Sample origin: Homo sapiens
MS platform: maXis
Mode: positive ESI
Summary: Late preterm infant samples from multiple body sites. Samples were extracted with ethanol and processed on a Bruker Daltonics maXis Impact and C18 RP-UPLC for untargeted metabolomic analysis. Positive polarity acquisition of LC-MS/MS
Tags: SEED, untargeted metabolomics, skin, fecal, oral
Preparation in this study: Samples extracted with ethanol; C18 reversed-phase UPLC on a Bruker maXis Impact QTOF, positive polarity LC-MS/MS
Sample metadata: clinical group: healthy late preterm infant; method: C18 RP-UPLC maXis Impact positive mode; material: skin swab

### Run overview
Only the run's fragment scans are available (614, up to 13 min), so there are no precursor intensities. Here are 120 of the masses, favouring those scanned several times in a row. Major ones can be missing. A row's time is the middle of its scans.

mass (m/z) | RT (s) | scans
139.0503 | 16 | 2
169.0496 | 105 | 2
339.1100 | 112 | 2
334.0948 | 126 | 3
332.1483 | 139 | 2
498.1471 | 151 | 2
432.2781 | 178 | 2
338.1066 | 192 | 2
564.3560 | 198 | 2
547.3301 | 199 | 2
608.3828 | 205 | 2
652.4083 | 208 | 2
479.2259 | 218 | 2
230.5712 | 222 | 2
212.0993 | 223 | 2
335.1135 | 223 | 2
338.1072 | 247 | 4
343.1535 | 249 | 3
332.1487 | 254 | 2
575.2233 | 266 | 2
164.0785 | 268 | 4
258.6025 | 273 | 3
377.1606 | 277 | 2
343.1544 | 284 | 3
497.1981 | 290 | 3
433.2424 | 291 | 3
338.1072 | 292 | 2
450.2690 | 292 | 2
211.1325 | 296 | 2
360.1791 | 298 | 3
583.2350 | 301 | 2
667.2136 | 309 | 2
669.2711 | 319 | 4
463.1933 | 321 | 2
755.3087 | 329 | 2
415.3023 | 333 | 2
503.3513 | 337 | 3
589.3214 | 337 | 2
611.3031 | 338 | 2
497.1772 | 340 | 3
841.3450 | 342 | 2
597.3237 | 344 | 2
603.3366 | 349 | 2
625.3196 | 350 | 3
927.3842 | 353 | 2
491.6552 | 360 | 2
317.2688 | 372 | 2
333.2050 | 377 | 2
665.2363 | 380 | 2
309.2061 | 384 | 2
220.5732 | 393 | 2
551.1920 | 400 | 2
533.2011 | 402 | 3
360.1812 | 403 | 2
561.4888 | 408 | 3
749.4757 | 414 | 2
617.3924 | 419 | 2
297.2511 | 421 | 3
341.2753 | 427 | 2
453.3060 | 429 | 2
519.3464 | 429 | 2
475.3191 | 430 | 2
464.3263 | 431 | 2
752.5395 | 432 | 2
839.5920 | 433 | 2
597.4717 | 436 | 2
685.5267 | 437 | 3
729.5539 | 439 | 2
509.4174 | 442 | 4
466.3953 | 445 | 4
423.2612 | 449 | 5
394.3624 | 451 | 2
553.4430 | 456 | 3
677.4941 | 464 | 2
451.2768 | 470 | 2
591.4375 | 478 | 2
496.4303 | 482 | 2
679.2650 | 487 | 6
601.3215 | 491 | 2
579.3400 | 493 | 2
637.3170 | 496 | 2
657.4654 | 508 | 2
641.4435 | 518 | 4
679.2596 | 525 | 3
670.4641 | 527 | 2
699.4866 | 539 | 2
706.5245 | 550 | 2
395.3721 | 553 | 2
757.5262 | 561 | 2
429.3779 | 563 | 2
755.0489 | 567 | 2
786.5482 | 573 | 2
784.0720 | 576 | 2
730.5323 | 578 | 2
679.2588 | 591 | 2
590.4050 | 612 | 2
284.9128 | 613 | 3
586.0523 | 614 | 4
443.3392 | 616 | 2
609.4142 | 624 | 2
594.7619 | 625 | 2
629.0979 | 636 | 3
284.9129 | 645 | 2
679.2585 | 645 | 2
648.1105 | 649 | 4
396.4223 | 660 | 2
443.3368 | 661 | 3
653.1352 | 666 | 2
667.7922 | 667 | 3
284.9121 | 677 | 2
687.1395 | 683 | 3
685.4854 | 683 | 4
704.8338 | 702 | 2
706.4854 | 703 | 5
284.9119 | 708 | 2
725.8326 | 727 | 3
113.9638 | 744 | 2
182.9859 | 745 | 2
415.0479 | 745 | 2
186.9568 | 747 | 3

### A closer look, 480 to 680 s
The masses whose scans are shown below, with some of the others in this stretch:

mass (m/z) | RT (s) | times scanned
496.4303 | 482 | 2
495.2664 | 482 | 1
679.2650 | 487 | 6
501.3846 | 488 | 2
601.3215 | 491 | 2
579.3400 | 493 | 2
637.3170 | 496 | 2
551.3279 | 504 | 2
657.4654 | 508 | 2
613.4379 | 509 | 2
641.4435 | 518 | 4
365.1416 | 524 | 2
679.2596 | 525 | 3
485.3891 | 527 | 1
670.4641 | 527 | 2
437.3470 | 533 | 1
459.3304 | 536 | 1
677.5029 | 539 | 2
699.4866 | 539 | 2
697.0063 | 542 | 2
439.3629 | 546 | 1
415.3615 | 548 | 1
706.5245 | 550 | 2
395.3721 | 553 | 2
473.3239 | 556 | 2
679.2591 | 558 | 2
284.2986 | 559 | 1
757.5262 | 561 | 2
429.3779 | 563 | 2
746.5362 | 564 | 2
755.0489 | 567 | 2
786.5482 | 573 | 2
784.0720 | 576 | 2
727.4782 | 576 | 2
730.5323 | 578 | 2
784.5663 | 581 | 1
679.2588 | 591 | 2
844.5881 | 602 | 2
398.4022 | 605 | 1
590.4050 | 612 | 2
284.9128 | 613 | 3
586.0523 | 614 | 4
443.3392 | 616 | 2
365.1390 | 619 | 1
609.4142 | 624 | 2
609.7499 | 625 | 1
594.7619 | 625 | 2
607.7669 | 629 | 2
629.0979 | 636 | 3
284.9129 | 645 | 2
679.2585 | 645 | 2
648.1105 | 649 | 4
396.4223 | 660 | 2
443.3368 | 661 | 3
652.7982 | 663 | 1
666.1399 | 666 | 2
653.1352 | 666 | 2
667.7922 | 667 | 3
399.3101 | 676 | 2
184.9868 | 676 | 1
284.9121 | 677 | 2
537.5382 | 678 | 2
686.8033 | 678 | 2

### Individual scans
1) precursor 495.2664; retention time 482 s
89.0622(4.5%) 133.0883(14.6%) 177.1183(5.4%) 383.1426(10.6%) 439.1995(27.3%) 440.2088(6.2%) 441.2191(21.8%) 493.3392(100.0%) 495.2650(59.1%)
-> Composition C30H40O4P+; not identified further. This scan alone may not settle the call.

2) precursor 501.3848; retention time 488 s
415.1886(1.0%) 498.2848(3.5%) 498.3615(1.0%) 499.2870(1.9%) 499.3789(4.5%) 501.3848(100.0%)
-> Ion formula probably C32H51O4+. The selected precursor is its M+2 isotope peak.

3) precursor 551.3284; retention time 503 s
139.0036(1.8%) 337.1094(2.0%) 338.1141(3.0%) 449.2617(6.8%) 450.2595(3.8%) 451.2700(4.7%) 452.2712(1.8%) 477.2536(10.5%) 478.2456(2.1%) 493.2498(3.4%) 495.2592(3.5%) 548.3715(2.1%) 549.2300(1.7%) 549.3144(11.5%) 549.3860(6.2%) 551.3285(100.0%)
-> Ion C33H44FN2O4+, likely [M+H]+ of C33H43FN2O4; structure open. This scan alone may not settle the call.
Chance of each structure for C33H43FN2O4 [M+H]+:
  Cc1nc2c(cc(C3CCC(C)(C)CC3)n2C)c(-c2cc(F)c3c(c2C)CCCO3)c1C(OC(C)(C)C)C(=O)O (27%)
  not listed (73%)

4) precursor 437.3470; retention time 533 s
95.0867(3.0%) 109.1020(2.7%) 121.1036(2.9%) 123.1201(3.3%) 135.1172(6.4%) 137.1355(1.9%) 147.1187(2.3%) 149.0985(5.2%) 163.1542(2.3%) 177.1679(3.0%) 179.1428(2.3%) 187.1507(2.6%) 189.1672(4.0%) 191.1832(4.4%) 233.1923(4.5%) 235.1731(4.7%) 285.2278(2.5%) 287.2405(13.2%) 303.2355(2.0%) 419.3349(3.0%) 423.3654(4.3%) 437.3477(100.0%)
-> Composition C30H45O2+; not identified further. This scan alone may not settle the call.

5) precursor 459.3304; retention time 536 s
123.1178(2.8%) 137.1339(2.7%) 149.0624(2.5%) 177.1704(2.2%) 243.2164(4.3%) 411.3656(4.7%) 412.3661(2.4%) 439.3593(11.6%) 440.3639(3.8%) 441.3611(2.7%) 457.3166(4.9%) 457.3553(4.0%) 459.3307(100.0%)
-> Low-mass fragments fit 137.1339 C10H17+, 123.1178 C9H15+.

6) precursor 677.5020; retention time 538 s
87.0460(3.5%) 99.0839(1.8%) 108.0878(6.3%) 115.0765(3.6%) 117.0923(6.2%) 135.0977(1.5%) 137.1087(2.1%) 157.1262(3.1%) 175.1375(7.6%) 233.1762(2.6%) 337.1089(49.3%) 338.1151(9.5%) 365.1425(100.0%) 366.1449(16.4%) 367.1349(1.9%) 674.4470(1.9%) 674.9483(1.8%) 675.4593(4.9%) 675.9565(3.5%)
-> Ion formula probably C37H70N2NaO7+. This scan alone may not settle the call.

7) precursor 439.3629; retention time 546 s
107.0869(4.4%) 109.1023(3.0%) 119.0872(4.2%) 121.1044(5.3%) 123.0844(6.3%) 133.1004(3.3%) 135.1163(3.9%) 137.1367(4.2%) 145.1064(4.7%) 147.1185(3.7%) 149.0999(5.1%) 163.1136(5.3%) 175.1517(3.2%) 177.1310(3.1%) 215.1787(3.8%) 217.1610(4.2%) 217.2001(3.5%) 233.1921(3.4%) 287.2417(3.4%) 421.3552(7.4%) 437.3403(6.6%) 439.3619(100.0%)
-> Composition C30H47O2+; not identified further. This scan alone may not settle the call.

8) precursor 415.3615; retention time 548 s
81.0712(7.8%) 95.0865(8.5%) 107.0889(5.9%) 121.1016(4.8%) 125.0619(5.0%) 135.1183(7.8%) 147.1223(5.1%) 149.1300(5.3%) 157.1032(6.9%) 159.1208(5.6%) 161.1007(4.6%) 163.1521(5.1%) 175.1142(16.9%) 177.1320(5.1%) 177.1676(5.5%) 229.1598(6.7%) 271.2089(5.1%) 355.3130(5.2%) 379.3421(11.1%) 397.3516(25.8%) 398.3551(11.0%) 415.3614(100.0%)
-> Ion C28H47O2+, likely [M+H]+ of C28H46O2; structure open. Class: Steroids and steroid derivatives. This scan alone may not settle the call.
Chance of each structure for C28H46O2 [M+H]+:
  CC(C)C(C)CCC(C)C1CCC2C3C(C=O)=C4CC(O)CCC4(C)C3CCC12C (16%)
  7-Ketocampesterol, CC(C)C(C)CCC(C)C1CCC2C3C(=O)C=C4CC(O)CCC4(C)C3CCC12C (13%)
  CCC(CCCC1CCC2C3C(=O)C=C4CC(O)CCC4(C)C3CCC12C)C(C)C (9%)
  CC(CCCC(C)(C)C)C1CCC2C3C(=O)C=C4CC(O)CCC4(C)C3CCC12C (5%)
  C=C1C(=CC=C2CCCC3(C)C2CCC3C(C)CCC(C)C(C)C)CC(O)CC1O (4%)
  not listed (53%)

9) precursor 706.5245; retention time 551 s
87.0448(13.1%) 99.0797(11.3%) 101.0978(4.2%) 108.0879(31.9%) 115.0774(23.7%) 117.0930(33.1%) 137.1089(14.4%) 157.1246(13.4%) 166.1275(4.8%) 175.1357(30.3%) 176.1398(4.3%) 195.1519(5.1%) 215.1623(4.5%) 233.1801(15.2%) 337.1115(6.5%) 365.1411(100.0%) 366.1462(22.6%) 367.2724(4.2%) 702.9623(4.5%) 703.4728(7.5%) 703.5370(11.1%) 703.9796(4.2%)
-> Ion formula probably C41H73NO6P+. Another ion of the same compound would help confirm this.

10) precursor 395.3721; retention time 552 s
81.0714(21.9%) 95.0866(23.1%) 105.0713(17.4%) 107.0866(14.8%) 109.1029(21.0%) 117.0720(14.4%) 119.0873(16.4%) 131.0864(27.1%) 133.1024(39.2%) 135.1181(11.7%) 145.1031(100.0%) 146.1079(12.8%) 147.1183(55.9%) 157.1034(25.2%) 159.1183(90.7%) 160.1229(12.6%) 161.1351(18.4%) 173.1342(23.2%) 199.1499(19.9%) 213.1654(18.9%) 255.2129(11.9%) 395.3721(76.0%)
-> Ion formula probably C29H47+. This scan alone may not settle the call.
Chance of each structure:
  Ikshusterol, CCC(CCC(C)C1CCC2C3C(O)C=C4CC(O)CCC4(C)C3CCC12C)C(C)C as [M+H-2H2O]+ (13%)
  Stigmast-4-ene-3,6-diol, CCC(CCC(C)C1CCC2C3CC(O)C4=CC(O)CCC4(C)C3CCC12C)C(C)C as [M+H-2H2O]+ (3%)
  CCC(CCC(C)C1CCC2C3C=CC4=CC=CCC4(C)C3CCC12C)C(C)C as [M+H]+ (3%)
  not listed (81%)

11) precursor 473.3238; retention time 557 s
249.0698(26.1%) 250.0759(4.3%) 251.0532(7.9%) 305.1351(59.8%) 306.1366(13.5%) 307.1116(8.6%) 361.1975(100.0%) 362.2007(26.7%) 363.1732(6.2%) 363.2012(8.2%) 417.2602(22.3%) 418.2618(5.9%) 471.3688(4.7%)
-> Ion C29H46O3P+, likely [M+H]+ of C29H45O3P; structure open.

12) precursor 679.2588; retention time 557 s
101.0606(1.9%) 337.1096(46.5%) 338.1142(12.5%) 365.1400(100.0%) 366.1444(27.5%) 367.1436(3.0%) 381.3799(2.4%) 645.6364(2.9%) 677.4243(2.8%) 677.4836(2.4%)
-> Tentative formulas, best first: C33H43O15+, score 0.40; C31H44NaO15+, score 0.10.

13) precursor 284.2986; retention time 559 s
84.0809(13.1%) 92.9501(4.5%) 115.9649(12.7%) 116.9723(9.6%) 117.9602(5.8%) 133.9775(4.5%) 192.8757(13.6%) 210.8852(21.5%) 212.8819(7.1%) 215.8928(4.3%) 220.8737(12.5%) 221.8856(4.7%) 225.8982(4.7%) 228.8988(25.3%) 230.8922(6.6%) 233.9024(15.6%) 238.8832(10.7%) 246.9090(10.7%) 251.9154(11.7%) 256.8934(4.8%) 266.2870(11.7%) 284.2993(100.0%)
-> Neutral losses: H2O to 266.2870. Low-mass fragments fit 84.0809 C5H10N+.

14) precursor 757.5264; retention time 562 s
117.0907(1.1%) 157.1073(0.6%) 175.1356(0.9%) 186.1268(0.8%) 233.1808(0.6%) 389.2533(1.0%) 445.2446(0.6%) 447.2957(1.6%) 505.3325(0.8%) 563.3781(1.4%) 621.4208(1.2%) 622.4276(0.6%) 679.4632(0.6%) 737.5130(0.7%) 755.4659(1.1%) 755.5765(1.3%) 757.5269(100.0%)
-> Ion formula probably C42H75N2NaO6P+. Another ion of the same compound would help confirm this.

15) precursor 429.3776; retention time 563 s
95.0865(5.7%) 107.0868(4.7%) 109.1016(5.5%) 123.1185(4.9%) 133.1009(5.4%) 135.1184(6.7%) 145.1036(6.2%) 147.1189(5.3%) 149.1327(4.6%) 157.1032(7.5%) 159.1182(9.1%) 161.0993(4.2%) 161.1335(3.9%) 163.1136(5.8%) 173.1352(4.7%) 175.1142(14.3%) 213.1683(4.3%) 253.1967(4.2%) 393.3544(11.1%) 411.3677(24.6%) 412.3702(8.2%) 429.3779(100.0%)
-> Tentatively CCC(CCC(C)C1CCC2C3C(=O)C=C4CC(O)CCC4(C)C3CCC12C)C(C)C or a related isomer (C29H48O2, [M+H]+). Class: Steroids and steroid derivatives.
Chance of each structure for C29H48O2 [M+H]+:
  CCC(CCC(C)C1CCC2C3C(=O)C=C4CC(O)CCC4(C)C3CCC12C)C(C)C (24%)
  6alpha-hydroxystigmast-4-en-3-one, CCC(CCC(C)C1CCC2C3CC(O)C4=CC(=O)CCC4(C)C3CCC12C)C(C)C (10%)
  CCC(CCC(C)C1CCC2C3C(C=O)=C4CC(O)CCC4(C)C3CCC12C)C(C)C (5%)
  not listed (61%)

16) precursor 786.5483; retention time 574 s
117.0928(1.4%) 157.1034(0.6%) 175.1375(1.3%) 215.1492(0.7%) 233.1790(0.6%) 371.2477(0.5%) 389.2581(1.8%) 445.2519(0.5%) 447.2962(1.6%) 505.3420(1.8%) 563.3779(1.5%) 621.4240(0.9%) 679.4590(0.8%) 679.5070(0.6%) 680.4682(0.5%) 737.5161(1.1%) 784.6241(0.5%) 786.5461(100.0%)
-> A weak lead: PC O-36:6, C44H78NO7P, [M+Na]+. Another ion of the same compound would help confirm this.

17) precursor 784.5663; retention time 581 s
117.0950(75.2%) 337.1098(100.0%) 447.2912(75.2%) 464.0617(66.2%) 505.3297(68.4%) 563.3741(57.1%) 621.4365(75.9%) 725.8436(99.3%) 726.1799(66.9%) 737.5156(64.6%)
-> Ion formula probably C44H83NO6PS+. This scan alone may not settle the call.

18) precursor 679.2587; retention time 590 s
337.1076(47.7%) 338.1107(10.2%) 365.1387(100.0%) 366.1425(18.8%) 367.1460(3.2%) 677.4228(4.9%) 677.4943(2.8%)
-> Tentative formulas, best first: C33H43O15+, score 0.34.

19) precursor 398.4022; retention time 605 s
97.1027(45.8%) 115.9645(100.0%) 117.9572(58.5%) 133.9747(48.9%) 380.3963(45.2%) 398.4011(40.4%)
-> Ion formula probably C25H52NO2+. This scan alone may not settle the call. Much of the strong signal is not assigned to this ion.

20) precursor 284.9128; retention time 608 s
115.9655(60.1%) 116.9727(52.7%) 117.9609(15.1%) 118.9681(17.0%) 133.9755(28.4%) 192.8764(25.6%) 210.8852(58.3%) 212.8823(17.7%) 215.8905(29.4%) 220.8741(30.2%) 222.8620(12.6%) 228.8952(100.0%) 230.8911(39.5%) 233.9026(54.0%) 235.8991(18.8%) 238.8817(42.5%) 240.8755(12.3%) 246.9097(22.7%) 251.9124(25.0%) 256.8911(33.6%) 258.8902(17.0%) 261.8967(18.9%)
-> Likely inorganic or metal-containing ion.

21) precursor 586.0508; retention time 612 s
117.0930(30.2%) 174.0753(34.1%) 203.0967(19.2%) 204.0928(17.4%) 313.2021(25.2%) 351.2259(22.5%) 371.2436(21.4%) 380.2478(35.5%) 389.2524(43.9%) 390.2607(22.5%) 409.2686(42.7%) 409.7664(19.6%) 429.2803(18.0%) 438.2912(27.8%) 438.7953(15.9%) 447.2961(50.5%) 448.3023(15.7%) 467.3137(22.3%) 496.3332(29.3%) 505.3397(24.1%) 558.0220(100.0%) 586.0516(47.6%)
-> Neutral losses: C2H4 to 558.0220. Low-mass fragments fit 117.0930 C6H13O2+.

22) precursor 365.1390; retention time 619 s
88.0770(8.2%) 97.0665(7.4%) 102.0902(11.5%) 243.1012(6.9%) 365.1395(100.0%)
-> Ion formula probably C20H22NaO5+. This scan alone may not settle the call.

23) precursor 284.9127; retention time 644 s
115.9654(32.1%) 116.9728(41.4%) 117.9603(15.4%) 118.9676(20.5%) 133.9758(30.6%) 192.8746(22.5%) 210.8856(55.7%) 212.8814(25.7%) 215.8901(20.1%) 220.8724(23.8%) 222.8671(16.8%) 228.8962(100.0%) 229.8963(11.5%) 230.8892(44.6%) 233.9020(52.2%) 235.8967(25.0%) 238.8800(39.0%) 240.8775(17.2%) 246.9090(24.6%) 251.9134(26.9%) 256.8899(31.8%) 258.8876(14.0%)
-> Likely inorganic or metal-containing ion.

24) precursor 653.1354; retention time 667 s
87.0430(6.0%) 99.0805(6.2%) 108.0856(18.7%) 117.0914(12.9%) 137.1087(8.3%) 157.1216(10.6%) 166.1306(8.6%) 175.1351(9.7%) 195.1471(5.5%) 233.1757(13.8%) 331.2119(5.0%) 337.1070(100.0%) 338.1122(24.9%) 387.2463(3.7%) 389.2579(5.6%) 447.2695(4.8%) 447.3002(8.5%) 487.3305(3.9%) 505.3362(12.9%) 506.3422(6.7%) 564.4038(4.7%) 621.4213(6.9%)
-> Low-mass fragments fit 137.1087 C8H13N2+, 87.0430 C4H7O2+.

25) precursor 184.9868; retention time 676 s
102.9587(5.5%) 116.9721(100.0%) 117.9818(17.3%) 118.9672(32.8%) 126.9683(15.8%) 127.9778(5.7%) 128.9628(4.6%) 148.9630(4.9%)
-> Likely inorganic or metal-containing ion.

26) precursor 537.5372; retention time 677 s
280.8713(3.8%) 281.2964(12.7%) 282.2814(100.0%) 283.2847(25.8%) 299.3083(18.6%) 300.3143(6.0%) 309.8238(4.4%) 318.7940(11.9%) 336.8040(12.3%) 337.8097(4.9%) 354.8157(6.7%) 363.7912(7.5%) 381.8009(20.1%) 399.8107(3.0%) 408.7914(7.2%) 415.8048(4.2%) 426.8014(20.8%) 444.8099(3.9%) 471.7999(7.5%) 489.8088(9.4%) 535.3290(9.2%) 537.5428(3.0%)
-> Tentatively N-[2-(hexadecanoylamino)ethyl]hexadecanamide, CCCCCCCCCCCCCCCC(=O)NCCNC(=O)CCCCCCCCCCCCCCC or a related isomer (C34H68N2O2, [M+H]+). Class: Fatty Acyls.

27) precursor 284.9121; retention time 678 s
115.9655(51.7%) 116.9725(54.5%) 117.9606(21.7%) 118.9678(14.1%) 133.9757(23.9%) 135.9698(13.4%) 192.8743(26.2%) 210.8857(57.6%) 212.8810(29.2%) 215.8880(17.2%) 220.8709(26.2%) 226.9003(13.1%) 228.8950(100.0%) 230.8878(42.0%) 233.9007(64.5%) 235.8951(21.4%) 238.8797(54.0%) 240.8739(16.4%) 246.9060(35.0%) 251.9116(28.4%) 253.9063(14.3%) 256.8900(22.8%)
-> Likely inorganic or metal-containing ion.

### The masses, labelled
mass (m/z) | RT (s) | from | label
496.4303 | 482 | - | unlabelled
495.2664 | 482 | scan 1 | probably C30H40O4P+
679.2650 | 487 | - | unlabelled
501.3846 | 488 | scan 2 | perhaps an isotope peak of C32H51O4+
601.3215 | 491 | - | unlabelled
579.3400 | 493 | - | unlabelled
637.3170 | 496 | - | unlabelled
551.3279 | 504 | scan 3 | probably C33H43FN2O4 [M+H]+
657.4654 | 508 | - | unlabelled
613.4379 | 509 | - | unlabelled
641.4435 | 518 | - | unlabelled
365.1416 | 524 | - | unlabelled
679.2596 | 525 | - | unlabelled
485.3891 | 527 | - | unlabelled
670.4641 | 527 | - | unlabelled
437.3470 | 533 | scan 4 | probably C30H45O2+
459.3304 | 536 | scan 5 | unlabelled
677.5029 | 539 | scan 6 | tentatively C37H70N2NaO7+
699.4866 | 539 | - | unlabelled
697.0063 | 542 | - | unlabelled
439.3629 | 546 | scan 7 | probably C30H47O2+
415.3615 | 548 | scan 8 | probably C28H46O2 [M+H]+
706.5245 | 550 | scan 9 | tentatively C41H73NO6P+
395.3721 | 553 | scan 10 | tentatively C29H47+
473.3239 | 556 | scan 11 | probably C29H45O3P [M+H]+
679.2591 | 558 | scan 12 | unlabelled
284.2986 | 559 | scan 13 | unlabelled
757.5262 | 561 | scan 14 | tentatively C42H75N2NaO6P+
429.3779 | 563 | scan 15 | tentatively CCC(CCC(C)C1CCC2C3C(=O)C=C4CC(O)CCC4(C)C3CCC12C)C(C)C or an isomer, C29H48O2 [M+H]+
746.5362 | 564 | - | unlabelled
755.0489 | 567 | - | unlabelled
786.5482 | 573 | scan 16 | tentatively PC O-36:6, C44H78NO7P [M+Na]+
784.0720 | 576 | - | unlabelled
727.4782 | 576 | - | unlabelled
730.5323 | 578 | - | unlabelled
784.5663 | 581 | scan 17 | tentatively C44H83NO6PS+
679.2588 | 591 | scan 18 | unlabelled
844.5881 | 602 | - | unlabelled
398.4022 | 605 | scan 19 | tentatively C25H52NO2+ (the spectrum may be mixed)
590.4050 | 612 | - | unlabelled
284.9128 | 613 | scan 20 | probably an inorganic or metal-containing ion
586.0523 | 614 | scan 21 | unlabelled
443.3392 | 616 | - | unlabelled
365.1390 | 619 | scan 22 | tentatively C20H22NaO5+
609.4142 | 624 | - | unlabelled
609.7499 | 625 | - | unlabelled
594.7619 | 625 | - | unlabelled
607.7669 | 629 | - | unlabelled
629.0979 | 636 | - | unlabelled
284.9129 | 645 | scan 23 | probably an inorganic or metal-containing ion
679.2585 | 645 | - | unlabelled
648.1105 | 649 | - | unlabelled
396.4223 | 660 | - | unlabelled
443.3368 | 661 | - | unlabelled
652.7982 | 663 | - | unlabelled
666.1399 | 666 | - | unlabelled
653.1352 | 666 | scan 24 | unlabelled
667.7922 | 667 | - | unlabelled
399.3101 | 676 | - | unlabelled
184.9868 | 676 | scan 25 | probably an inorganic or metal-containing ion
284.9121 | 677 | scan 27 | probably an inorganic or metal-containing ion
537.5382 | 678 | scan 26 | tentatively N-[2-(hexadecanoylamino)ethyl]hexadecanamide or an isomer, C34H68N2O2 [M+H]+, usually a lab contaminant
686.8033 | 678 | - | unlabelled